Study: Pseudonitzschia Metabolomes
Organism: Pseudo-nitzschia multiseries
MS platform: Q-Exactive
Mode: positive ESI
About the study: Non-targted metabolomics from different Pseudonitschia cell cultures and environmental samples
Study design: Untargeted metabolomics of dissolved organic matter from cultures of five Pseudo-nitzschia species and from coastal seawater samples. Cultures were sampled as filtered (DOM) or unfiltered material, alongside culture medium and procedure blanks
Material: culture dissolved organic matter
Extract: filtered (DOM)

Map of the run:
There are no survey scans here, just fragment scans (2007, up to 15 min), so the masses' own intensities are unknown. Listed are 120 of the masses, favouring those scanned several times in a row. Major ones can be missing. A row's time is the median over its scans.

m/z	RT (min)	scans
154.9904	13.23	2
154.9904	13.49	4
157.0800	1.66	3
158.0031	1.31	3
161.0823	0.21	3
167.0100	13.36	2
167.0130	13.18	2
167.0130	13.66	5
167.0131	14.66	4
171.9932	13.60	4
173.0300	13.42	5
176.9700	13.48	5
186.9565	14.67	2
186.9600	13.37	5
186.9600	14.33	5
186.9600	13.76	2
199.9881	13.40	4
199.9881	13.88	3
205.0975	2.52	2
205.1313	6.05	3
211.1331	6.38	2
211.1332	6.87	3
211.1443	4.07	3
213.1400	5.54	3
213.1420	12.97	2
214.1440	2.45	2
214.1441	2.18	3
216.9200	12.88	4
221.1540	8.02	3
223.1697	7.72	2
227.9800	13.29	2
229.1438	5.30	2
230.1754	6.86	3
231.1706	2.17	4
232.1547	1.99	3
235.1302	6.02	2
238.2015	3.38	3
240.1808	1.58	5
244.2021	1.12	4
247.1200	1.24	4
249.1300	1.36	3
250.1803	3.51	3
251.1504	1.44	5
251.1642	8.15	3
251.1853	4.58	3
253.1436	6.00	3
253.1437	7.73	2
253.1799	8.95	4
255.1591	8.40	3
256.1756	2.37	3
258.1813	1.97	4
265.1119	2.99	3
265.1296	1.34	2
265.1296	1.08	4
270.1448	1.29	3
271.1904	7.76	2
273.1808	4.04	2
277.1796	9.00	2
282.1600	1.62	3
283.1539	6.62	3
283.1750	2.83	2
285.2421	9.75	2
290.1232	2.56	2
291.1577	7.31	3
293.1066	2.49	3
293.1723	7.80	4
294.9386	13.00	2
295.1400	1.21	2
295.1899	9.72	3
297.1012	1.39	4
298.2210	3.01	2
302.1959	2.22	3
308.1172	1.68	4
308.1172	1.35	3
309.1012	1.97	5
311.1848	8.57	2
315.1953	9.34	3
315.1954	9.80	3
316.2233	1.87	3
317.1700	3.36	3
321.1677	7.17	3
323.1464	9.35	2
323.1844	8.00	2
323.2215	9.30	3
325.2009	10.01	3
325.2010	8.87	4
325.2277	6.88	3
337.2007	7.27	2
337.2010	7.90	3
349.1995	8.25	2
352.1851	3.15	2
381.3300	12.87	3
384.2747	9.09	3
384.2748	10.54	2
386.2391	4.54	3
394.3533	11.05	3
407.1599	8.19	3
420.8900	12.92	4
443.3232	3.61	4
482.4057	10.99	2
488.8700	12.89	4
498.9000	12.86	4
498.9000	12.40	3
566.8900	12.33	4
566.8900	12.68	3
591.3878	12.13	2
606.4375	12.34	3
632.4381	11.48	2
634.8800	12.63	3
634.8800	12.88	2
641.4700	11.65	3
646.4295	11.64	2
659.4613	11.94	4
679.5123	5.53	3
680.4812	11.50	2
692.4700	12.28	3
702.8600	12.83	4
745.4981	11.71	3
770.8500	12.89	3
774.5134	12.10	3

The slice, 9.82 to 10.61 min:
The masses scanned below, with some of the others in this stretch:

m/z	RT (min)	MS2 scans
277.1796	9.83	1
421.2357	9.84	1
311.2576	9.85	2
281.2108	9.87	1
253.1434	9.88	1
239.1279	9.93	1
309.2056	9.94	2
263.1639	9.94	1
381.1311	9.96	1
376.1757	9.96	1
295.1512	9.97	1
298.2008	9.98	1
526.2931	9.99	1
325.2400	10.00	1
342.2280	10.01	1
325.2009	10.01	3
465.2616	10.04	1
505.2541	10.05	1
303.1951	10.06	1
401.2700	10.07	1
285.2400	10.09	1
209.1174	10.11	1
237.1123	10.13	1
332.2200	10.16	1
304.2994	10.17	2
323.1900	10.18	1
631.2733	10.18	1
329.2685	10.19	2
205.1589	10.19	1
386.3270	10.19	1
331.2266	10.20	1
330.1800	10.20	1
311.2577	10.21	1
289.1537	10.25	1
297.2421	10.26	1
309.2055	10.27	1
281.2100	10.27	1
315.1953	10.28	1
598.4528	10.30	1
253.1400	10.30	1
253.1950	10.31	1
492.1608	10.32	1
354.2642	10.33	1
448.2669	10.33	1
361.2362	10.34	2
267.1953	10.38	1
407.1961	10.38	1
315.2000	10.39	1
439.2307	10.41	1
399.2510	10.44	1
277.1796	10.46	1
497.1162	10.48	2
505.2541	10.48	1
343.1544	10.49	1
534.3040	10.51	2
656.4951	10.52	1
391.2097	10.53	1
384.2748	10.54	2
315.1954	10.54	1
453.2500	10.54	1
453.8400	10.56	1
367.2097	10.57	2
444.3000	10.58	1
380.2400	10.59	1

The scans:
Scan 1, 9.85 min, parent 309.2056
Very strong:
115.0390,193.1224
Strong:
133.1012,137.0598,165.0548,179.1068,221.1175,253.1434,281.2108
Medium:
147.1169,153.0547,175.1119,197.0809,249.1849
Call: The ion is C18H29O4+.
Peaks:
- 281.2108 C17H29O3+
- 253.1434 C14H21O4+
- 249.1849 C16H25O2+
- 221.1175 C13H17O3+
- 197.0809 C10H13O4+
- 193.1224 C12H17O2+
- 179.1068 C11H15O2+
- 175.1119 C12H15O+
- 165.0548 C9H9O3+
- 153.0547 C8H9O3+
- 147.1169 C11H15+
- 137.0598 C8H9O2+
- 133.1012 C10H13+
- 115.0390 C5H7O3+

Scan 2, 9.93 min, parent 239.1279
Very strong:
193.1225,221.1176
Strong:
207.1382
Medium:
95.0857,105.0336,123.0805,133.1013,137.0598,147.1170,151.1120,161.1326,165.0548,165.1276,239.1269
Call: The ion is C13H19O4+.
Peaks:
- 239.1269 precursor
- 221.1176 C13H17O3+
- 193.1225 C12H17O2+
- 165.1276 C11H17O+
- 165.0548 C9H9O3+
- 161.1326 C12H17+
- 151.1120 C10H15O+
- 147.1170 C11H15+
- 137.0598 C8H9O2+
- 133.1013 C10H13+
- 123.0805 C8H11O+
- 105.0336 C7H5O+
- 95.0857 C7H11+

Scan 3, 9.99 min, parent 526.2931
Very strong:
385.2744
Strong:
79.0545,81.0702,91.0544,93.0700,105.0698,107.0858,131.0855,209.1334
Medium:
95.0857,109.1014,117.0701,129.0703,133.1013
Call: lysophosphatidylethanolamine; LPE 22:6; C27H44NO7P; [M+H]+.
Peaks:
- 385.2744 C25H37O3+
- 209.1334 C16H17+
- 133.1013 C10H13+
- 131.0855 C10H11+
- 129.0703 C10H9+
- 117.0701 C9H9+
- 109.1014 C8H13+
- 107.0858 C8H11+
- 105.0698 C8H9+
- 95.0857 C7H11+
- 93.0700 C7H9+
- 91.0544 C7H7+
- 81.0702 C6H9+
- 79.0545 C6H7+

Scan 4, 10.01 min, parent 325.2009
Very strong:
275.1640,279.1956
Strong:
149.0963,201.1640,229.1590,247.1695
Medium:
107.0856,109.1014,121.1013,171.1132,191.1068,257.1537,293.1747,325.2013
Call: The ion is C18H29O5+.
Peaks:
- 325.2013 precursor
- 293.1747 C17H25O4+
- 279.1956 C17H27O3+
- 275.1640 C17H23O3+
- 257.1537 C17H21O2+
- 247.1695 C16H23O2+
- 229.1590 C16H21O+
- 201.1640 C15H21+
- 191.1068 C12H15O2+
- 149.0963 C10H13O+
- 121.1013 C9H13+
- 109.1014 C8H13+
- 107.0856 C8H11+

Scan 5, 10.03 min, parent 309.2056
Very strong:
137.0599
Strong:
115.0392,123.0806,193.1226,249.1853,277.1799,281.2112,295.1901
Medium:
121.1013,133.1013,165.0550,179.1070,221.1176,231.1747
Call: The ion is C18H29O4+.
Peaks:
- 295.1901 C17H27O4+
- 281.2112 C17H29O3+
- 277.1799 C17H25O3+
- 249.1853 C16H25O2+
- 231.1747 C16H23O+
- 221.1176 C13H17O3+
- 193.1226 C12H17O2+
- 179.1070 C11H15O2+
- 165.0550 C9H9O3+
- 137.0599 C8H9O2+
- 133.1013 C10H13+
- 123.0806 C8H11O+
- 121.1013 C9H13+
- 115.0392 C5H7O3+

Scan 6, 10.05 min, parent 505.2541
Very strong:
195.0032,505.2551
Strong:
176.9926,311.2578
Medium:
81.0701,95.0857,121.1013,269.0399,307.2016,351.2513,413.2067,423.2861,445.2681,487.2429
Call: Lipid LPG 16:1 (C22H43O9P, [M+Na]+); chains and positions are not fixed.
Peaks:
- 505.2551 precursor
- 487.2429 C22H41NaO8P+
- 413.2067 C19H35NaO6P+
- 351.2513 C19H36NaO4+
- 311.2578 C19H35O3+
- 195.0032 C3H9NaO6P+
- 176.9926 C3H7NaO5P+
- 121.1013 C9H13+
- 95.0857 C7H11+
- 81.0701 C6H9+

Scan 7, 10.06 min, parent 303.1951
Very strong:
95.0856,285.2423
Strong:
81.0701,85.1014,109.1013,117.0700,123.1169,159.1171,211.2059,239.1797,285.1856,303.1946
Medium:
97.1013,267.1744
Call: Tentative composition C19H27O3+. Another ion of the same compound would help confirm this.
Peaks:
- 303.1946 precursor
- 285.1856 C19H25O2+
- 267.1744 C19H23O+
- 239.1797 C18H23+
- 159.1171 C12H15+
- 123.1169 C9H15+
- 117.0700 C9H9+
- 109.1013 C8H13+
- 97.1013 C7H13+
- 95.0856 C7H11+
- 85.1014 C6H13+
- 81.0701 C6H9+

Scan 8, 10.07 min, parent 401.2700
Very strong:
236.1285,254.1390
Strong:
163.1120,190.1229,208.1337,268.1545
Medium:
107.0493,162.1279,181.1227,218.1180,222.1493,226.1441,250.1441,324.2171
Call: Fragments with one fitting formula: 163.1120 C11H15O+, 162.1279 C11H16N+, 107.0493 C7H7O+.

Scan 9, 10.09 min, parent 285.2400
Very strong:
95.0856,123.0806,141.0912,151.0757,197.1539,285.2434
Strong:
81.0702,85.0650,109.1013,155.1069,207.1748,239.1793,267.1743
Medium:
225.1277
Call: Fragments with one fitting formula: 85.0650 C5H9O+, 81.0702 C6H9+.

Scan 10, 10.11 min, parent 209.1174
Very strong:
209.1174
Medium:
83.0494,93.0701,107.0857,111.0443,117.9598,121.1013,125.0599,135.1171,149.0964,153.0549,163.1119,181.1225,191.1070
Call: The ion is C12H17O3+.
Peaks:
- 209.1174 precursor
- 191.1070 C12H15O2+
- 181.1225 C11H17O2+
- 163.1119 C11H15O+
- 153.0549 C8H9O3+
- 149.0964 C10H13O+
- 135.1171 C10H15+
- 125.0599 C7H9O2+
- 121.1013 C9H13+
- 111.0443 C6H7O2+
- 107.0857 C8H11+
- 93.0701 C7H9+
- 83.0494 C5H7O+

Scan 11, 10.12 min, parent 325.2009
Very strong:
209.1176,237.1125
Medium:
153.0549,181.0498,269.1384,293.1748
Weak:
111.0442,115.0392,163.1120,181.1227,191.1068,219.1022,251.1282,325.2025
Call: Ion C18H29O5+, likely [M+H]+ of C18H28O5; structure open.
Peaks:
- 325.2025 precursor
- 293.1748 C17H25O4+
- 269.1384 C14H21O5+
- 237.1125 C13H17O4+
- 209.1176 C12H17O3+
- 191.1068 C12H15O2+
- 181.0498 C9H9O4+
- 153.0549 C8H9O3+
- 111.0442 C6H7O2+

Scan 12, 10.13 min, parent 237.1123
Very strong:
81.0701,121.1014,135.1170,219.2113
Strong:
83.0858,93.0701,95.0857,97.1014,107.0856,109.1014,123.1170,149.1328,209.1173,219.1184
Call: The ion is C13H17O4+.
Peaks:
- 209.1173 C12H17O3+
- 149.1328 C11H17+
- 135.1170 C10H15+
- 123.1170 C9H15+
- 121.1014 C9H13+
- 109.1014 C8H13+
- 107.0856 C8H11+
- 97.1014 C7H13+
- 95.0857 C7H11+
- 93.0701 C7H9+
- 83.0858 C6H11+
- 81.0701 C6H9+

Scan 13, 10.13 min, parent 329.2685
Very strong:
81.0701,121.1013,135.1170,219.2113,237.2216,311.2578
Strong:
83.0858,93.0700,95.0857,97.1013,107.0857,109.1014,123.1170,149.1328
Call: The ion is C19H37O4+.
Peaks:
- 311.2578 C19H35O3+
- 237.2216 C16H29O+
- 219.2113 C16H27+
- 149.1328 C11H17+
- 135.1170 C10H15+
- 123.1170 C9H15+
- 121.1013 C9H13+
- 109.1014 C8H13+
- 107.0857 C8H11+
- 97.1013 C7H13+
- 95.0857 C7H11+
- 93.0700 C7H9+
- 83.0858 C6H11+
- 81.0701 C6H9+

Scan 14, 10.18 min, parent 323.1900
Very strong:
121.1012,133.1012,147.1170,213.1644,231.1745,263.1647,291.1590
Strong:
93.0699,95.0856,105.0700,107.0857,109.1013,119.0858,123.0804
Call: Fragments with one fitting formula: 147.1170 C11H15+, 133.1012 C10H13+, 123.0804 C8H11O+, 121.1012 C9H13+, 119.0858 C9H11+, 109.1013 C8H13+, 107.0857 C8H11+, 105.0700 C8H9+, 95.0856 C7H11+, 93.0699 C7H9+.

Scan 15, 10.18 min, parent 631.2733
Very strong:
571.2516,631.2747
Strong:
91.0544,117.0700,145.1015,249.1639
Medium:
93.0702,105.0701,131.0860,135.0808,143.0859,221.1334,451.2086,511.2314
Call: Ion C31H44NaO12+, likely [M+Na]+ of C31H44O12; structure open.
Peaks:
- 631.2747 precursor
- 571.2516 C29H40NaO10+
- 511.2314 C27H36NaO8+
- 451.2086 C25H32NaO6+
- 249.1639 C19H21+
- 221.1334 C17H17+
- 145.1015 C11H13+
- 143.0859 C11H11+
- 135.0808 C9H11O+
- 131.0860 C10H11+
- 117.0700 C9H9+
- 105.0701 C8H9+
- 93.0702 C7H9+
- 91.0544 C7H7+

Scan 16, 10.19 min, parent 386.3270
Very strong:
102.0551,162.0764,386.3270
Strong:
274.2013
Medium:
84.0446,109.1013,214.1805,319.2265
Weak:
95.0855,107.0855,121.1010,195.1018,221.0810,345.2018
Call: Tentative composition C22H44NO4+.
Peaks:
- 386.3270 precursor
- 274.2013 C14H28NO4+
- 214.1805 C12H24NO2+
- 162.0764 C6H12NO4+
- 109.1013 C8H13+
- 102.0551 C4H8NO2+
- 84.0446 C4H6NO+

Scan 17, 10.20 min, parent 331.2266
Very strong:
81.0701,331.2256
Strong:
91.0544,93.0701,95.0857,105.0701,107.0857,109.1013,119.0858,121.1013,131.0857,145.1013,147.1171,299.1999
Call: The ion is C21H31O3+.
Peaks:
- 331.2256 precursor
- 147.1171 C11H15+
- 145.1013 C11H13+
- 131.0857 C10H11+
- 121.1013 C9H13+
- 119.0858 C9H11+
- 109.1013 C8H13+
- 107.0857 C8H11+
- 105.0701 C8H9+
- 95.0857 C7H11+
- 93.0701 C7H9+
- 91.0544 C7H7+
- 81.0701 C6H9+

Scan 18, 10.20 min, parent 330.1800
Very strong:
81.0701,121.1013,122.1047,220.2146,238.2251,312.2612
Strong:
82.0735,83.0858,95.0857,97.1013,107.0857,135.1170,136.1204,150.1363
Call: Fragments with one fitting formula: 135.1170 C10H15+, 121.1013 C9H13+, 107.0857 C8H11+, 97.1013 C7H13+, 95.0857 C7H11+, 83.0858 C6H11+, 81.0701 C6H9+.

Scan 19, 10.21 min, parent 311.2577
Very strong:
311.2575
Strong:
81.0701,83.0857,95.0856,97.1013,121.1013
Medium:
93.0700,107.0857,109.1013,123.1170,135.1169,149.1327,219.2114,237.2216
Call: The ion is C19H35O3+.
Peaks:
- 311.2575 precursor
- 237.2216 C16H29O+
- 219.2114 C16H27+
- 149.1327 C11H17+
- 135.1169 C10H15+
- 123.1170 C9H15+
- 121.1013 C9H13+
- 109.1013 C8H13+
- 107.0857 C8H11+
- 97.1013 C7H13+
- 95.0856 C7H11+
- 93.0700 C7H9+
- 83.0857 C6H11+
- 81.0701 C6H9+

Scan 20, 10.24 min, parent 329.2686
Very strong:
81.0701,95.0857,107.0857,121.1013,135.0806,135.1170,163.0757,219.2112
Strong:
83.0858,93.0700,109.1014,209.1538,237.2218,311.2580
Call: The ion is C19H37O4+. Likely class: Glycerolipids.
Peaks:
- 311.2580 C19H35O3+
- 237.2218 C16H29O+
- 219.2112 C16H27+
- 135.1170 C10H15+
- 135.0806 C9H11O+
- 121.1013 C9H13+
- 109.1014 C8H13+
- 107.0857 C8H11+
- 95.0857 C7H11+
- 93.0700 C7H9+
- 83.0858 C6H11+
- 81.0701 C6H9+

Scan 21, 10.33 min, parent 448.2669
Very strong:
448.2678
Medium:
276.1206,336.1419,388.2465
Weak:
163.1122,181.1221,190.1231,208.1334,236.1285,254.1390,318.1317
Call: Tentative composition C23H39NNaO6+.
Peaks:
- 448.2678 precursor
- 388.2465 C21H35NNaO4+
- 336.1419 C15H23NNaO6+
- 318.1317 C15H21NNaO5+
- 276.1206 C13H19NNaO4+
- 254.1390 C13H20NO4+
- 236.1285 C13H18NO3+
- 208.1334 C12H18NO2+
- 190.1231 C12H16NO+
- 181.1221 C11H17O2+
- 163.1122 C11H15O+

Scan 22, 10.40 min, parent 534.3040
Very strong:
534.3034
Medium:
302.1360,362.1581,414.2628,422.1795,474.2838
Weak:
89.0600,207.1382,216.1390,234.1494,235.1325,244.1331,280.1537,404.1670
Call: Ion C27H45NNaO8+, likely [M+Na]+ of C27H45NO8; structure open. Likely class: Carboxylic acids and derivatives.
Peaks:
- 534.3034 precursor
- 474.2838 C25H41NNaO6+
- 422.1795 C19H29NNaO8+
- 414.2628 C23H37NNaO4+
- 362.1581 C17H25NNaO6+
- 302.1360 C15H21NNaO4+
- 280.1537 C15H22NO4+
- 244.1331 C15H18NO2+
- 235.1325 C14H19O3+
- 234.1494 C14H20NO2+
- 216.1390 C14H18NO+
- 207.1382 C13H19O2+

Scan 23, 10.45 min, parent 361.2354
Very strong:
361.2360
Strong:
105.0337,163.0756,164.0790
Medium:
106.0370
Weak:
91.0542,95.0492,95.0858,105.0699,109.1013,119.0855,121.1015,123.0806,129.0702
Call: Tentative composition C20H34NaO4+.
Peaks:
- 361.2360 precursor
- 163.0756 C10H11O2+
- 121.1015 C9H13+
- 109.1013 C8H13+
- 105.0337 C7H5O+
- 95.0858 C7H11+

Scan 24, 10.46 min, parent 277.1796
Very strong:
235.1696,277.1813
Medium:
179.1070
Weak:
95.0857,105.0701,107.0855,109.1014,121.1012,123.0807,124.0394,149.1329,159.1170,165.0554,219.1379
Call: The ion is C17H25O3+.
Peaks:
- 277.1813 precursor
- 235.1696 C15H23O2+
- 179.1070 C11H15O2+

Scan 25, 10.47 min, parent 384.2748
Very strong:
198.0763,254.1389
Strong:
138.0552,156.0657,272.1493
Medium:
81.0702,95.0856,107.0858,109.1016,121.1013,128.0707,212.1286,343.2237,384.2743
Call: Tentative composition C21H38NO5+.
Peaks:
- 384.2743 precursor
- 272.1493 C13H22NO5+
- 254.1389 C13H20NO4+
- 212.1286 C11H18NO3+
- 198.0763 C9H12NO4+
- 156.0657 C7H10NO3+
- 138.0552 C7H8NO2+
- 128.0707 C6H10NO2+
- 121.1013 C9H13+
- 109.1016 C8H13+
- 107.0858 C8H11+
- 95.0856 C7H11+
- 81.0702 C6H9+

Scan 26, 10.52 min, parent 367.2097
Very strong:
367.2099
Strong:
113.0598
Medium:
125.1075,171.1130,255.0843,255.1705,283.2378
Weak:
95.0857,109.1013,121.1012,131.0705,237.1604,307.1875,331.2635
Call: Tentative composition C18H32NaO6+. This scan alone may not settle the call.

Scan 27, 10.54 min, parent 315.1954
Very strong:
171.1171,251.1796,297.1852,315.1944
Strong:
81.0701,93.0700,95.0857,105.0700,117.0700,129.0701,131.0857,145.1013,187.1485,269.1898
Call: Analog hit: Gitoxigenin | CC12CCC(O)CC1CCC1C2CCC2(C)C(C3=CC(=O)OC3)C(O)CC12O | [M+H-H2O]+ | delta -58.0419 | -C3H6O. 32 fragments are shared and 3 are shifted. That gives C20H27O3+. The formula is firmer than the structure.
Peaks:
- 315.1944 precursor
- 297.1852 C20H25O2+
- 251.1796 C19H23+
- 171.1171 C13H15+
- 145.1013 C11H13+
- 131.0857 C10H11+
- 129.0701 C10H9+
- 117.0700 C9H9+
- 105.0700 C8H9+
- 95.0857 C7H11+
- 93.0700 C7H9+
- 81.0701 C6H9+

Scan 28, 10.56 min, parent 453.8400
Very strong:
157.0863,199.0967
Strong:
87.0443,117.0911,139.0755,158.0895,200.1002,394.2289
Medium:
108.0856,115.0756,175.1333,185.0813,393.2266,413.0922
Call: Fragments with one fitting formula: 157.0863 C8H13O3+, 117.0911 C6H13O2+, 115.0756 C6H11O2+, 87.0443 C4H7O2+.

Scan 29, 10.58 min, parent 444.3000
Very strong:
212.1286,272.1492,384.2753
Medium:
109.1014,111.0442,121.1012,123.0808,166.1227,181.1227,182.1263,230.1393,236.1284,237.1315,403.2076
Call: Fragments with one fitting formula: 166.1227 C10H16NO+, 123.0808 C8H11O+, 121.1012 C9H13+, 111.0442 C6H7O2+, 109.1014 C8H13+.

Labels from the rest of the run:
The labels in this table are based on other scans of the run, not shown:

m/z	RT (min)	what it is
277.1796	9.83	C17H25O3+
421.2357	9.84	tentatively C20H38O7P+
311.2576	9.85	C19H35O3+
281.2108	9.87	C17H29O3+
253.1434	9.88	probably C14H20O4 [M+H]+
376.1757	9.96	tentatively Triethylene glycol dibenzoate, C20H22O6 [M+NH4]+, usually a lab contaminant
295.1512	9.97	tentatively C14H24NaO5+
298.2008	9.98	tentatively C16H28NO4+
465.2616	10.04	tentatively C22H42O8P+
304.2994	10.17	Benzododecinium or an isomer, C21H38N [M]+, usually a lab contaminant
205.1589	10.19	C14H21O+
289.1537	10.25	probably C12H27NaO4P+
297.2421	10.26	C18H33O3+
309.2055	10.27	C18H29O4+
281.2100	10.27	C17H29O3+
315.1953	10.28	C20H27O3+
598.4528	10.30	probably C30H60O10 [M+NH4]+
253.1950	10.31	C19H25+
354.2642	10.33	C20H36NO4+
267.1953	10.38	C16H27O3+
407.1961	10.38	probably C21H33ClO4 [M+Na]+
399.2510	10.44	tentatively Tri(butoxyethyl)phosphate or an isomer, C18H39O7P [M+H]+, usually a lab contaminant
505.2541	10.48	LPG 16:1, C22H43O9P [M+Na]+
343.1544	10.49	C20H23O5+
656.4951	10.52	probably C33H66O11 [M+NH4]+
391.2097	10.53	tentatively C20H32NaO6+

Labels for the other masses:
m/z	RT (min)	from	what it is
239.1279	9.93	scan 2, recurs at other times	C13H19O4+ (perhaps background, or a peak's tail)
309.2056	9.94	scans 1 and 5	C18H29O4+
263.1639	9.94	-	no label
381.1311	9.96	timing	probably [M+Na]+ of the molecule that gives 376.1757 (tentatively Triethylene glycol dibenzoate), usually a lab contaminant
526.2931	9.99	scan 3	LPE 22:6, C27H44NO7P [M+H]+
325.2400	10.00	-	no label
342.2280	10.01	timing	probably [M+NH4]+ of the molecule that gives 325.2009 (C18H28O5)
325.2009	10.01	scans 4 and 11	probably C18H28O5 [M+H]+
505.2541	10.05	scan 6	LPG 16:1, C22H43O9P [M+Na]+
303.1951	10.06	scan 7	tentatively C19H27O3+
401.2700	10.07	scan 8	no label
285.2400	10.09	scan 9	no label
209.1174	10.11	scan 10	C12H17O3+
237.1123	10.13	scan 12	C13H17O4+
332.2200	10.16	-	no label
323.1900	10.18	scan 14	no label
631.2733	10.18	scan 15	probably C31H44O12 [M+Na]+
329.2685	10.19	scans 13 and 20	C19H37O4+
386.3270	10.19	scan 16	tentatively C22H44NO4+
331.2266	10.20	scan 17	C21H31O3+
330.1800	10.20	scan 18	no label
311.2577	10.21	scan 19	C19H35O3+
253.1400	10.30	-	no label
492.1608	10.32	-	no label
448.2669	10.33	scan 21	tentatively C23H39NNaO6+
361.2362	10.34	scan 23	tentatively C20H34NaO4+
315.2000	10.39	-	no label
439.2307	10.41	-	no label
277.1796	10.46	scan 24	C17H25O3+
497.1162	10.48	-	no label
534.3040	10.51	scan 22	probably C27H45NO8 [M+Na]+
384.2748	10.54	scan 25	tentatively C21H38NO5+
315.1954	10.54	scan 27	C20H27O3+
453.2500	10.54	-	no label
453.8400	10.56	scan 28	no label
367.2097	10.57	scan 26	tentatively C18H32NaO6+
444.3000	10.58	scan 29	no label
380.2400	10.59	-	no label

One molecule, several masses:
- At 9.96 min, 2 masses probably come from one molecule, tentatively Triethylene glycol dibenzoate (C20H22O6), usually a lab contaminant: 376.1757 [M+NH4]+ and 381.1311 [M+Na]+.
- At 10.01 min, 2 masses probably come from one molecule, C18H28O5: 325.2009 [M+H]+ and 342.2280 [M+NH4]+.